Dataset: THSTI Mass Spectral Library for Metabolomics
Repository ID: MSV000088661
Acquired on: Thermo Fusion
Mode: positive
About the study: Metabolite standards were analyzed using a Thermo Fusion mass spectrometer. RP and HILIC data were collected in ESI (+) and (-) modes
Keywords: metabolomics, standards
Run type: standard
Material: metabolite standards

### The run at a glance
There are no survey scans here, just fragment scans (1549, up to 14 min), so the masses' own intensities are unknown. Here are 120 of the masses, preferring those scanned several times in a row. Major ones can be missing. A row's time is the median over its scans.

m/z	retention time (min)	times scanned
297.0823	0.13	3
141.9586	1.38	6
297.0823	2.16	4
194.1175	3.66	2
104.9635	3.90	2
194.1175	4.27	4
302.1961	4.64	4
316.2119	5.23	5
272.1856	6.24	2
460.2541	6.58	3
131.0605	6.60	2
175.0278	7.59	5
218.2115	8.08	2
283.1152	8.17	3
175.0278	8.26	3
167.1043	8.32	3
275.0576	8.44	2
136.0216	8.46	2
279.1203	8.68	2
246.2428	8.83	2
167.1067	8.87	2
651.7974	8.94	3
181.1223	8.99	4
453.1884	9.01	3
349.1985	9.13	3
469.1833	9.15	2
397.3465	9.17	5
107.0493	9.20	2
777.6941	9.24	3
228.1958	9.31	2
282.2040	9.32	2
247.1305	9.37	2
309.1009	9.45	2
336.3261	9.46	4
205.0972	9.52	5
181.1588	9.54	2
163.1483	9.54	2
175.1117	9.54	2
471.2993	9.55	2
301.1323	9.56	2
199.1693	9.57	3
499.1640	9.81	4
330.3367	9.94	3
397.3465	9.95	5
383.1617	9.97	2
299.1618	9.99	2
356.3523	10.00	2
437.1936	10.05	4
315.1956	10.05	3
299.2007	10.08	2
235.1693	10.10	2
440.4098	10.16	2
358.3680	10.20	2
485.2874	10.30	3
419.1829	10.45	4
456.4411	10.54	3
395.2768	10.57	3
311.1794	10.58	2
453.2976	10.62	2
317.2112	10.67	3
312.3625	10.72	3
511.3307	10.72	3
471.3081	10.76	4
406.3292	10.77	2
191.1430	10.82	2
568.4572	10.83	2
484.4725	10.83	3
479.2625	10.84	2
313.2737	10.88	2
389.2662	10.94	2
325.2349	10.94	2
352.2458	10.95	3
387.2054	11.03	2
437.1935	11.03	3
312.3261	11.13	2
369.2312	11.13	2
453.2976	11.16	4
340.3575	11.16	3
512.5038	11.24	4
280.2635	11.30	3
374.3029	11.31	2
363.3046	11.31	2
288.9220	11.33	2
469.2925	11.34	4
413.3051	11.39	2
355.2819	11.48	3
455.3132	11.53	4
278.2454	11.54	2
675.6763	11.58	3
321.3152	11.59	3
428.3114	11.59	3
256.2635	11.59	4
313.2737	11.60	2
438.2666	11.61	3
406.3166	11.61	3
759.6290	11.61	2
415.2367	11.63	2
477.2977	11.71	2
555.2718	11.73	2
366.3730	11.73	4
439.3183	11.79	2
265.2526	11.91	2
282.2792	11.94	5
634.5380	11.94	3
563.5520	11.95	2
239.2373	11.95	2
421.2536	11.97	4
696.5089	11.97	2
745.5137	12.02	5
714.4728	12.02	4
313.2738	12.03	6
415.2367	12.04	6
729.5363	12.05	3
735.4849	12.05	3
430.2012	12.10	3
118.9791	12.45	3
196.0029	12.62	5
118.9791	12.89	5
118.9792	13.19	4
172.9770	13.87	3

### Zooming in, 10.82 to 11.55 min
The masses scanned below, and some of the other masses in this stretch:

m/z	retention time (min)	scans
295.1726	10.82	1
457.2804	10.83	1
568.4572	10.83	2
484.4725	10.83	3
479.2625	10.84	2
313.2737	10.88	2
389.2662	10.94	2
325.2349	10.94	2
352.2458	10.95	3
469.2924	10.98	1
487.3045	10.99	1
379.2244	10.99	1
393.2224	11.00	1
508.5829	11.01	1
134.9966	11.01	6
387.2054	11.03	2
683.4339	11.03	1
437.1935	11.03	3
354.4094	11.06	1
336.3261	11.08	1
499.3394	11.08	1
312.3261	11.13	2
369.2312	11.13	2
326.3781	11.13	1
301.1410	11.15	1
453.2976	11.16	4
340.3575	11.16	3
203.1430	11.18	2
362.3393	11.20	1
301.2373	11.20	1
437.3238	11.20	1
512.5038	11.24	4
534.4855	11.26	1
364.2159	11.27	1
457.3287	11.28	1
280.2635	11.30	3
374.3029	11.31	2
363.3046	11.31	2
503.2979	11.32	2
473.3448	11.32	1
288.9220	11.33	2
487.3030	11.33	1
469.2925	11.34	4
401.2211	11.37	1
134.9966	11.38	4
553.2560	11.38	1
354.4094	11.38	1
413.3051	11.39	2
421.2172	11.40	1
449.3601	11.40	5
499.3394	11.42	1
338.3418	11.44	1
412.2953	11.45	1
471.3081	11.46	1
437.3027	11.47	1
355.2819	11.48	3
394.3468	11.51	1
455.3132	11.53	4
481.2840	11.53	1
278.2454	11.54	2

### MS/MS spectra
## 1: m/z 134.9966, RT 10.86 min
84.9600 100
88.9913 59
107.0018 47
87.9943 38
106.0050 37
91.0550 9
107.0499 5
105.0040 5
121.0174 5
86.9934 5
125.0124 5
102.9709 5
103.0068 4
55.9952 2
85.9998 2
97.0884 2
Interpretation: Reads as calcium adduct ion (CaC2H7O4+). Confidence 0.92.

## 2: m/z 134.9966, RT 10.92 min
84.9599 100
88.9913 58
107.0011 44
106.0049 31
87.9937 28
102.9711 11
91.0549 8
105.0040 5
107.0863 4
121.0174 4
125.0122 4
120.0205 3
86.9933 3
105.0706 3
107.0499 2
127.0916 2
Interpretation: Reads as calcium adduct ion (CaC2H7O4+). Confidence 0.92.

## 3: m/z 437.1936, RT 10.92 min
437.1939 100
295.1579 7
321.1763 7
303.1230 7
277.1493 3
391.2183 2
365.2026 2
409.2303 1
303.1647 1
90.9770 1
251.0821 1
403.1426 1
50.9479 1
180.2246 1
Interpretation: Ion formula probably C24H30NaO6+. This scan alone may not settle the call.

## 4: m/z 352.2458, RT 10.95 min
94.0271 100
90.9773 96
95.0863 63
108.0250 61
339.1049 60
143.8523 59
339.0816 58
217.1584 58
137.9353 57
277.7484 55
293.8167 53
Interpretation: Ion formula probably C18H35NNaO4+. This scan alone may not settle the call. Much of the strong signal is not assigned to this ion.

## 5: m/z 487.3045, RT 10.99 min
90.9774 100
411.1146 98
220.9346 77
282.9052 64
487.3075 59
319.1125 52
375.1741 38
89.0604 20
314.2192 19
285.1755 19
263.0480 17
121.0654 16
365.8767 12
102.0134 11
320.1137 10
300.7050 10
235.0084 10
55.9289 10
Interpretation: By mass alone: 121.0654 C8H9O+, 89.0604 C4H9O2+. Commonly read as 89.0604 (polyethylene glycol unit), though other structures fit.

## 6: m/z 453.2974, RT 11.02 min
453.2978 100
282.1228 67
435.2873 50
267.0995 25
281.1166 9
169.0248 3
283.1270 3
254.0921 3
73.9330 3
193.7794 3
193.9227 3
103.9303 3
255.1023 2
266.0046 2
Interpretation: Neutral losses: H2O to 435.2873. Ranked ion formulas (unconfirmed): C25H37N6O2+, score 0.71; C27H42NaO4+, score 0.19. The first would be C25H36N6O2 as [M+H]+. Under C25H37N6O2+: assigned product ions: 435.2873 C25H35N6O+, 267.0995 C13H11N6O+, 254.0921 C14H12N3O2+.

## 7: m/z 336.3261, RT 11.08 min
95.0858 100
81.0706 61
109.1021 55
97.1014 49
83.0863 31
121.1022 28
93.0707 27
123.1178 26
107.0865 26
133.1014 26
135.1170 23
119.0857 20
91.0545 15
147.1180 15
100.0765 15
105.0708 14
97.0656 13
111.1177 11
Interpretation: Likely formula C22H41NO ([M+H]+, ion C22H42NO+). Confidence 0.94.
Fragment ions: 81.0706 C6H9+; 83.0863 C6H11+; 91.0545 C7H7+; 93.0707 C7H9+; 95.0858 C7H11+; 97.0656 C6H9O+; 97.1014 C7H13+; 100.0765 C5H10NO+; 105.0708 C8H9+; 107.0865 C8H11+; 109.1021 C8H13+; 111.1177 C8H15+; 119.0857 C9H11+; 121.1022 C9H13+; 123.1178 C9H15+; 133.1014 C10H13+; 135.1170 C10H15+; 147.1180 C11H15+

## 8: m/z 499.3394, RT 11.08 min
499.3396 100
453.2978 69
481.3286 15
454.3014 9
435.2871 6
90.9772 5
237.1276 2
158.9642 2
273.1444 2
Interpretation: Ion formula probably C29H48NaO5+. Confidence 0.80.
Fragment ions: 453.2978 C27H42NaO4+ loss of C2H6O; 481.3286 C29H46NaO4+ loss of H2O; 499.3396 precursor

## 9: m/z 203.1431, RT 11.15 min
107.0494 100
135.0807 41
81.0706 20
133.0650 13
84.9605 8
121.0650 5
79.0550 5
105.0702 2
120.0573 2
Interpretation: Composition C14H19O+; not identified further. Confidence 1.00.
Fragment ions: 79.0550 C6H7+; 81.0706 C6H9+; 107.0494 C7H7O+ loss of C7H12; 121.0650 C8H9O+ loss of C6H10; 133.0650 C9H9O+ loss of C5H10; 135.0807 C9H11O+ loss of C5H8

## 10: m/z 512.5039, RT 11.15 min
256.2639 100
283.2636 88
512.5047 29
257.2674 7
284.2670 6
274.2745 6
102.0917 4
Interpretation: Composition C32H66NO3+; not identified further. Confidence 0.94. Class: Fatty Acyls.
Fragment ions: 102.0917 C5H12NO+; 256.2639 C16H34NO+; 274.2745 C16H36NO2+; 283.2636 C18H35O2+; 512.5047 precursor

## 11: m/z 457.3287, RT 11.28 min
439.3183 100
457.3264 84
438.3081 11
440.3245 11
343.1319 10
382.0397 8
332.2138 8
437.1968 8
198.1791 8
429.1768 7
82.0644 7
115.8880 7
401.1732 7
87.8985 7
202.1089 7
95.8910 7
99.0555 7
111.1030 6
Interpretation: Neutral losses: H2O to 439.3183. By mass alone: 99.0555 C4H7N2O+. Ranked ion formulas (unconfirmed): C25H41N6O2+, score 0.48.

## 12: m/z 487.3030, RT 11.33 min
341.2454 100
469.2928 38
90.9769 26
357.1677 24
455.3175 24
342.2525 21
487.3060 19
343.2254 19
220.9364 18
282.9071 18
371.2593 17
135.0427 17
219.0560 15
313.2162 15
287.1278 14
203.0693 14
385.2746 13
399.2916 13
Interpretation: Ion formula probably C27H44NaO6+. Confidence 0.68.
Ranked candidates for C27H44O6 [M+Na]+: Ecdysone, CC(C(O)CCC(C)(C)O)C1CCC2(O)C3=CC(=O)C4CC(O)C(O)CC4(C)C3CCC12C 18%; other 82%
Fragment ions: 135.0427 C6H8NaO2+; 203.0693 C10H12NaO3+; 313.2162 C21H29O2+; 341.2454 C21H34NaO2+; 343.2254 C20H32NaO3+; 357.1677 C19H26NaO5+; 371.2593 C24H35O3+; 385.2746 C25H37O3+; 469.2928 C27H42NaO5+ loss of H2O; 487.3060 precursor

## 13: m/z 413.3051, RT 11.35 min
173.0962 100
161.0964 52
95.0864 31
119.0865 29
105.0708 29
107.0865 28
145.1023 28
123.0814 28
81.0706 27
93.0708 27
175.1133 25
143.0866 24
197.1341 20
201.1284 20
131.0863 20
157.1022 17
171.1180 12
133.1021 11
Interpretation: [M+H]+ of C27H40O3; best candidate, uncertain: Calcipotriol, C=C1C(=CC=C2CCCC3(C)C2CCC3C(C)C=CC(O)C2CC2)CC(O)CC1O. Confidence 0.67. Class: Steroids and steroid derivatives.
Ranked candidates for C27H40O3 [M+H]+: Calcipotriol, C=C1C(=CC=C2CCCC3(C)C2CCC3C(C)C=CC(O)C2CC2)CC(O)CC1O 67%; other 33%
Fragment ions: 81.0706 C6H9+; 93.0708 C7H9+; 95.0864 C7H11+; 105.0708 C8H9+; 107.0865 C8H11+; 119.0865 C9H11+; 123.0814 C8H11O+; 131.0863 C10H11+; 133.1021 C10H13+; 143.0866 C11H11+; 145.1023 C11H13+; 157.1022 C12H13+; 161.0964 C11H13O+; 171.1180 C13H15+; 173.0962 C12H13O+; 201.1284 C14H17O+

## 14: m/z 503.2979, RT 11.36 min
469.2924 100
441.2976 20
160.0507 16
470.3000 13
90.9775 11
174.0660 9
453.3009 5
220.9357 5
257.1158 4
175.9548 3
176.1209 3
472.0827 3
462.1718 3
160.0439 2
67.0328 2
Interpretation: Likely formula C27H44O7 ([M+Na]+, ion C27H44NaO7+).

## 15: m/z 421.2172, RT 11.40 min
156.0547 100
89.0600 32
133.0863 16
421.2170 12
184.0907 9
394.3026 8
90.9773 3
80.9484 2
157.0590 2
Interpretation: By mass alone: 133.0863 C6H13O3+, 89.0600 C4H9O2+. Commonly read as 133.0863 (polyethylene glycol unit), 89.0600 (polyethylene glycol unit), though other structures fit.

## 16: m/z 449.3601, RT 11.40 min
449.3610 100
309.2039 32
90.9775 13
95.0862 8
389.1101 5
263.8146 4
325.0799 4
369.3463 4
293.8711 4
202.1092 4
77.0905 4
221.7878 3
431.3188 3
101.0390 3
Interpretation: Composition C26H50NaO4+; not identified further. This scan alone may not settle the call.

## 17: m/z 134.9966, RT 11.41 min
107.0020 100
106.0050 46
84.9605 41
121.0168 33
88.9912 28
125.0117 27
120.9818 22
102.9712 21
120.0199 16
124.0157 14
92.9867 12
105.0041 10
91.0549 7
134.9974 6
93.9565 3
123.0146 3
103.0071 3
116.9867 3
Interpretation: Reads as calcium adduct ion (CaC2H7O4+). Confidence 0.91.

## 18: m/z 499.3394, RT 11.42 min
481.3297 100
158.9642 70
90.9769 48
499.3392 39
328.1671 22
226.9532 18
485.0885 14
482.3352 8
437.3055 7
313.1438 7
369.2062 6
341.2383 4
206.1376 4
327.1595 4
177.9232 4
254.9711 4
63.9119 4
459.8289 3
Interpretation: Likely formula C29H48O5 ([M+Na]+, ion C29H48NaO5+).

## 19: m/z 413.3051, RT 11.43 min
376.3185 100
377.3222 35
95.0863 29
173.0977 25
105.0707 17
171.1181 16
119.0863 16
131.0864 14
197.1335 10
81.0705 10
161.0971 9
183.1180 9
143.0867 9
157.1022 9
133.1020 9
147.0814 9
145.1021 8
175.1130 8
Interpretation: Likely formula C27H40O3 ([M+H]+, ion C27H41O3+). Much of the strong signal is not assigned to this ion.

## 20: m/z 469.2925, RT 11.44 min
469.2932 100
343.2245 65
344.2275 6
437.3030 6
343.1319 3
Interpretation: Ranked ion formulas (unconfirmed): C22H46O8P+, score 0.54. The first would be C22H45O8P as [M+H]+.

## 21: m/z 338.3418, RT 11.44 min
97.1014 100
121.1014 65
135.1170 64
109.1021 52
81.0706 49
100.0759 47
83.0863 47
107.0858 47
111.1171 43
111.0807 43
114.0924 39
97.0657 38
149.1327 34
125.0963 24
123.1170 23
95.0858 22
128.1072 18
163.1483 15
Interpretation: A weak lead: FA 22:1 amide, C22H43NO, [M+H]+. Confidence 0.52.
Fragment ions: 81.0706 C6H9+; 83.0863 C6H11+; 95.0858 C7H11+; 97.0657 C6H9O+; 97.1014 C7H13+; 100.0759 C5H10NO+; 107.0858 C8H11+; 109.1021 C8H13+; 111.0807 C7H11O+; 111.1171 C8H15+; 114.0924 C6H12NO+; 121.1014 C9H13+; 123.1170 C9H15+; 125.0963 C8H13O+; 128.1072 C7H14NO+; 135.1170 C10H15+; 149.1327 C11H17+; 163.1483 C12H19+

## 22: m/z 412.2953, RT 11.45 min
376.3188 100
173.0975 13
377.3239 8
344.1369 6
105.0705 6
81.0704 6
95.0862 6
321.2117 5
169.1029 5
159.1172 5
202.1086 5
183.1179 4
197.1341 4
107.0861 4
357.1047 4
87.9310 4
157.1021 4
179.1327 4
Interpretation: Neutral losses: HCl to 376.3188. By mass alone: 159.1172 C12H15+, 105.0705 C8H9+, 95.0862 C7H11+, 81.0704 C6H9+.

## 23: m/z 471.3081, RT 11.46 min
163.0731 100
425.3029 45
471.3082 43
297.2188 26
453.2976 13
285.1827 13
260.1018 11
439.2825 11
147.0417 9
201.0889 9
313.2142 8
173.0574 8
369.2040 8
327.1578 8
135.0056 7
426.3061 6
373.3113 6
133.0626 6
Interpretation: Neutral losses: H2O to 453.2976, CH4O to 439.2825, CH2O2 to 425.3029. Ranked ion formulas (unconfirmed): C27H44NaO5+, score 0.36.

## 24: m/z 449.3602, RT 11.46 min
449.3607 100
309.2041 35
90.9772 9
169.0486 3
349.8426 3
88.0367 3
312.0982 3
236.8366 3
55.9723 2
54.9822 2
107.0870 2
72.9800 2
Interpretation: Likely formula C26H50O4 ([M+Na]+, ion C26H50NaO4+). This scan alone may not settle the call. Confidence 0.90.
Ranked candidates for C26H50O4 [M+Na]+: bis(8-methylnonyl) hexanedioate, CC(C)CCCCCCCOC(=O)CCCCC(=O)OCCCCCCCC(C)C 8%; didecyl hexanedioate, CCCCCCCCCCOC(=O)CCCCC(=O)OCCCCCCCCCC 4%; bis(2-propylheptyl) hexanedioate, CCCCCC(CCC)COC(=O)CCCCC(=O)OCC(CCC)CCCCC 3%; other 85%
Fragment ions: 309.2041 C16H30NaO4+; 449.3607 precursor

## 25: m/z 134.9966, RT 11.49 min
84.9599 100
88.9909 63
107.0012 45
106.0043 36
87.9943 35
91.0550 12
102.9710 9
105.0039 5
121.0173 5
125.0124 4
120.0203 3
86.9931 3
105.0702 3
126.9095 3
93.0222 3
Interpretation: Reads as calcium adduct ion (CaC2H7O4+). Confidence 0.92.

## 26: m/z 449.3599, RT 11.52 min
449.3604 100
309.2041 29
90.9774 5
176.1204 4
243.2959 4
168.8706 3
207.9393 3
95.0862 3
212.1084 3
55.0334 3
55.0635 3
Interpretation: Ion formula probably C26H50NaO4+. Confidence 0.61. Class: Fatty Acyls.
Fragment ions: 95.0862 C7H11+; 176.1204 C12H16O+•; 309.2041 C16H30NaO4+; 449.3604 precursor

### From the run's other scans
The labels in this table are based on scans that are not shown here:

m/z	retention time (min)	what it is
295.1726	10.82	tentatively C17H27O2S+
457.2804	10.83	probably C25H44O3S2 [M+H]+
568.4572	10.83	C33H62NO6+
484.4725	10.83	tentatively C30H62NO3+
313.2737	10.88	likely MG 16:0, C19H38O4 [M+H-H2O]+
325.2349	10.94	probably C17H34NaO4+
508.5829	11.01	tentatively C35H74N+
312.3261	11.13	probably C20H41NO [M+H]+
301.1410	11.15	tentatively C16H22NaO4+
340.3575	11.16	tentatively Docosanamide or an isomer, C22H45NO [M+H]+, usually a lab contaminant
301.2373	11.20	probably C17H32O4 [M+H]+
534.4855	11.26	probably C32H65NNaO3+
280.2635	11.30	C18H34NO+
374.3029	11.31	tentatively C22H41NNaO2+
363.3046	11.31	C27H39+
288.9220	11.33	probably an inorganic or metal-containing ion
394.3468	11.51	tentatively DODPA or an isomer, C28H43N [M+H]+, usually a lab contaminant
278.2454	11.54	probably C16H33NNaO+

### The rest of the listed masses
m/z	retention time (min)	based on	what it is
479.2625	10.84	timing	probably [M+Na]+ of the molecule that gives 457.2804 (C25H44O3S2)
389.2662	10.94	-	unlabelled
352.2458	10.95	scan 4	tentatively C18H35NNaO4+ (the spectrum may be mixed)
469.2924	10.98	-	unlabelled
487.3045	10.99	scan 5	unlabelled
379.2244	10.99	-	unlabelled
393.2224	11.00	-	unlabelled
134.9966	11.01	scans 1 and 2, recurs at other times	probably a calcium adduct ion (perhaps background, or a peak's tail)
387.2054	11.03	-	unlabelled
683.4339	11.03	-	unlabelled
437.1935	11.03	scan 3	tentatively C24H30NaO6+
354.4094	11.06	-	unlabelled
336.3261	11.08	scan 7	probably C22H41NO [M+H]+
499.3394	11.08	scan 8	tentatively C29H48NaO5+
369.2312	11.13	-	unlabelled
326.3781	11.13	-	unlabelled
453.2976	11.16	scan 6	unlabelled
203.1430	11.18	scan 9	C14H19O+
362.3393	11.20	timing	probably [M+Na]+ of the molecule that gives 340.3575 (tentatively Docosanamide or an isomer), usually a lab contaminant
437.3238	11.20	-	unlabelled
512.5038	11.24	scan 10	C32H66NO3+
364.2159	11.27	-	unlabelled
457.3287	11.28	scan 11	unlabelled
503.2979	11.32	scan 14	probably C27H44O7 [M+Na]+
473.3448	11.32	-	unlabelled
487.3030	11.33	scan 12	tentatively C27H44NaO6+
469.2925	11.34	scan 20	unlabelled
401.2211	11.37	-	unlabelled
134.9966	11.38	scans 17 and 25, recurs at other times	probably a calcium adduct ion (perhaps background, or a peak's tail)
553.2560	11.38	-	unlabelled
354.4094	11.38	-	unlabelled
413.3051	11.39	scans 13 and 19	tentatively Calcipotriol, C27H40O3 [M+H]+
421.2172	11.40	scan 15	unlabelled
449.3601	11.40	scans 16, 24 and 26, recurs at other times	probably C26H50O4 [M+Na]+ (perhaps background, or a peak's tail)
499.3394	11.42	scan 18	probably C29H48O5 [M+Na]+
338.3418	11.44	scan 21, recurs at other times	tentatively FA 22:1 amide, C22H43NO [M+H]+, usually a lab contaminant (perhaps background, or a peak's tail)
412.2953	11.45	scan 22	unlabelled
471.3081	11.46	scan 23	unlabelled
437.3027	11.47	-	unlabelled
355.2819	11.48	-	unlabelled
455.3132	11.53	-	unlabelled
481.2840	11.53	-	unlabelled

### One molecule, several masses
- At 10.83 min, 2 masses probably come from one molecule, C25H44O3S2: 457.2804 [M+H]+ and 479.2625 [M+Na]+.
- At 11.16 min, 2 masses probably come from one molecule, tentatively Docosanamide or an isomer (C22H45NO), usually a lab contaminant: 340.3575 [M+H]+ and 362.3393 [M+Na]+.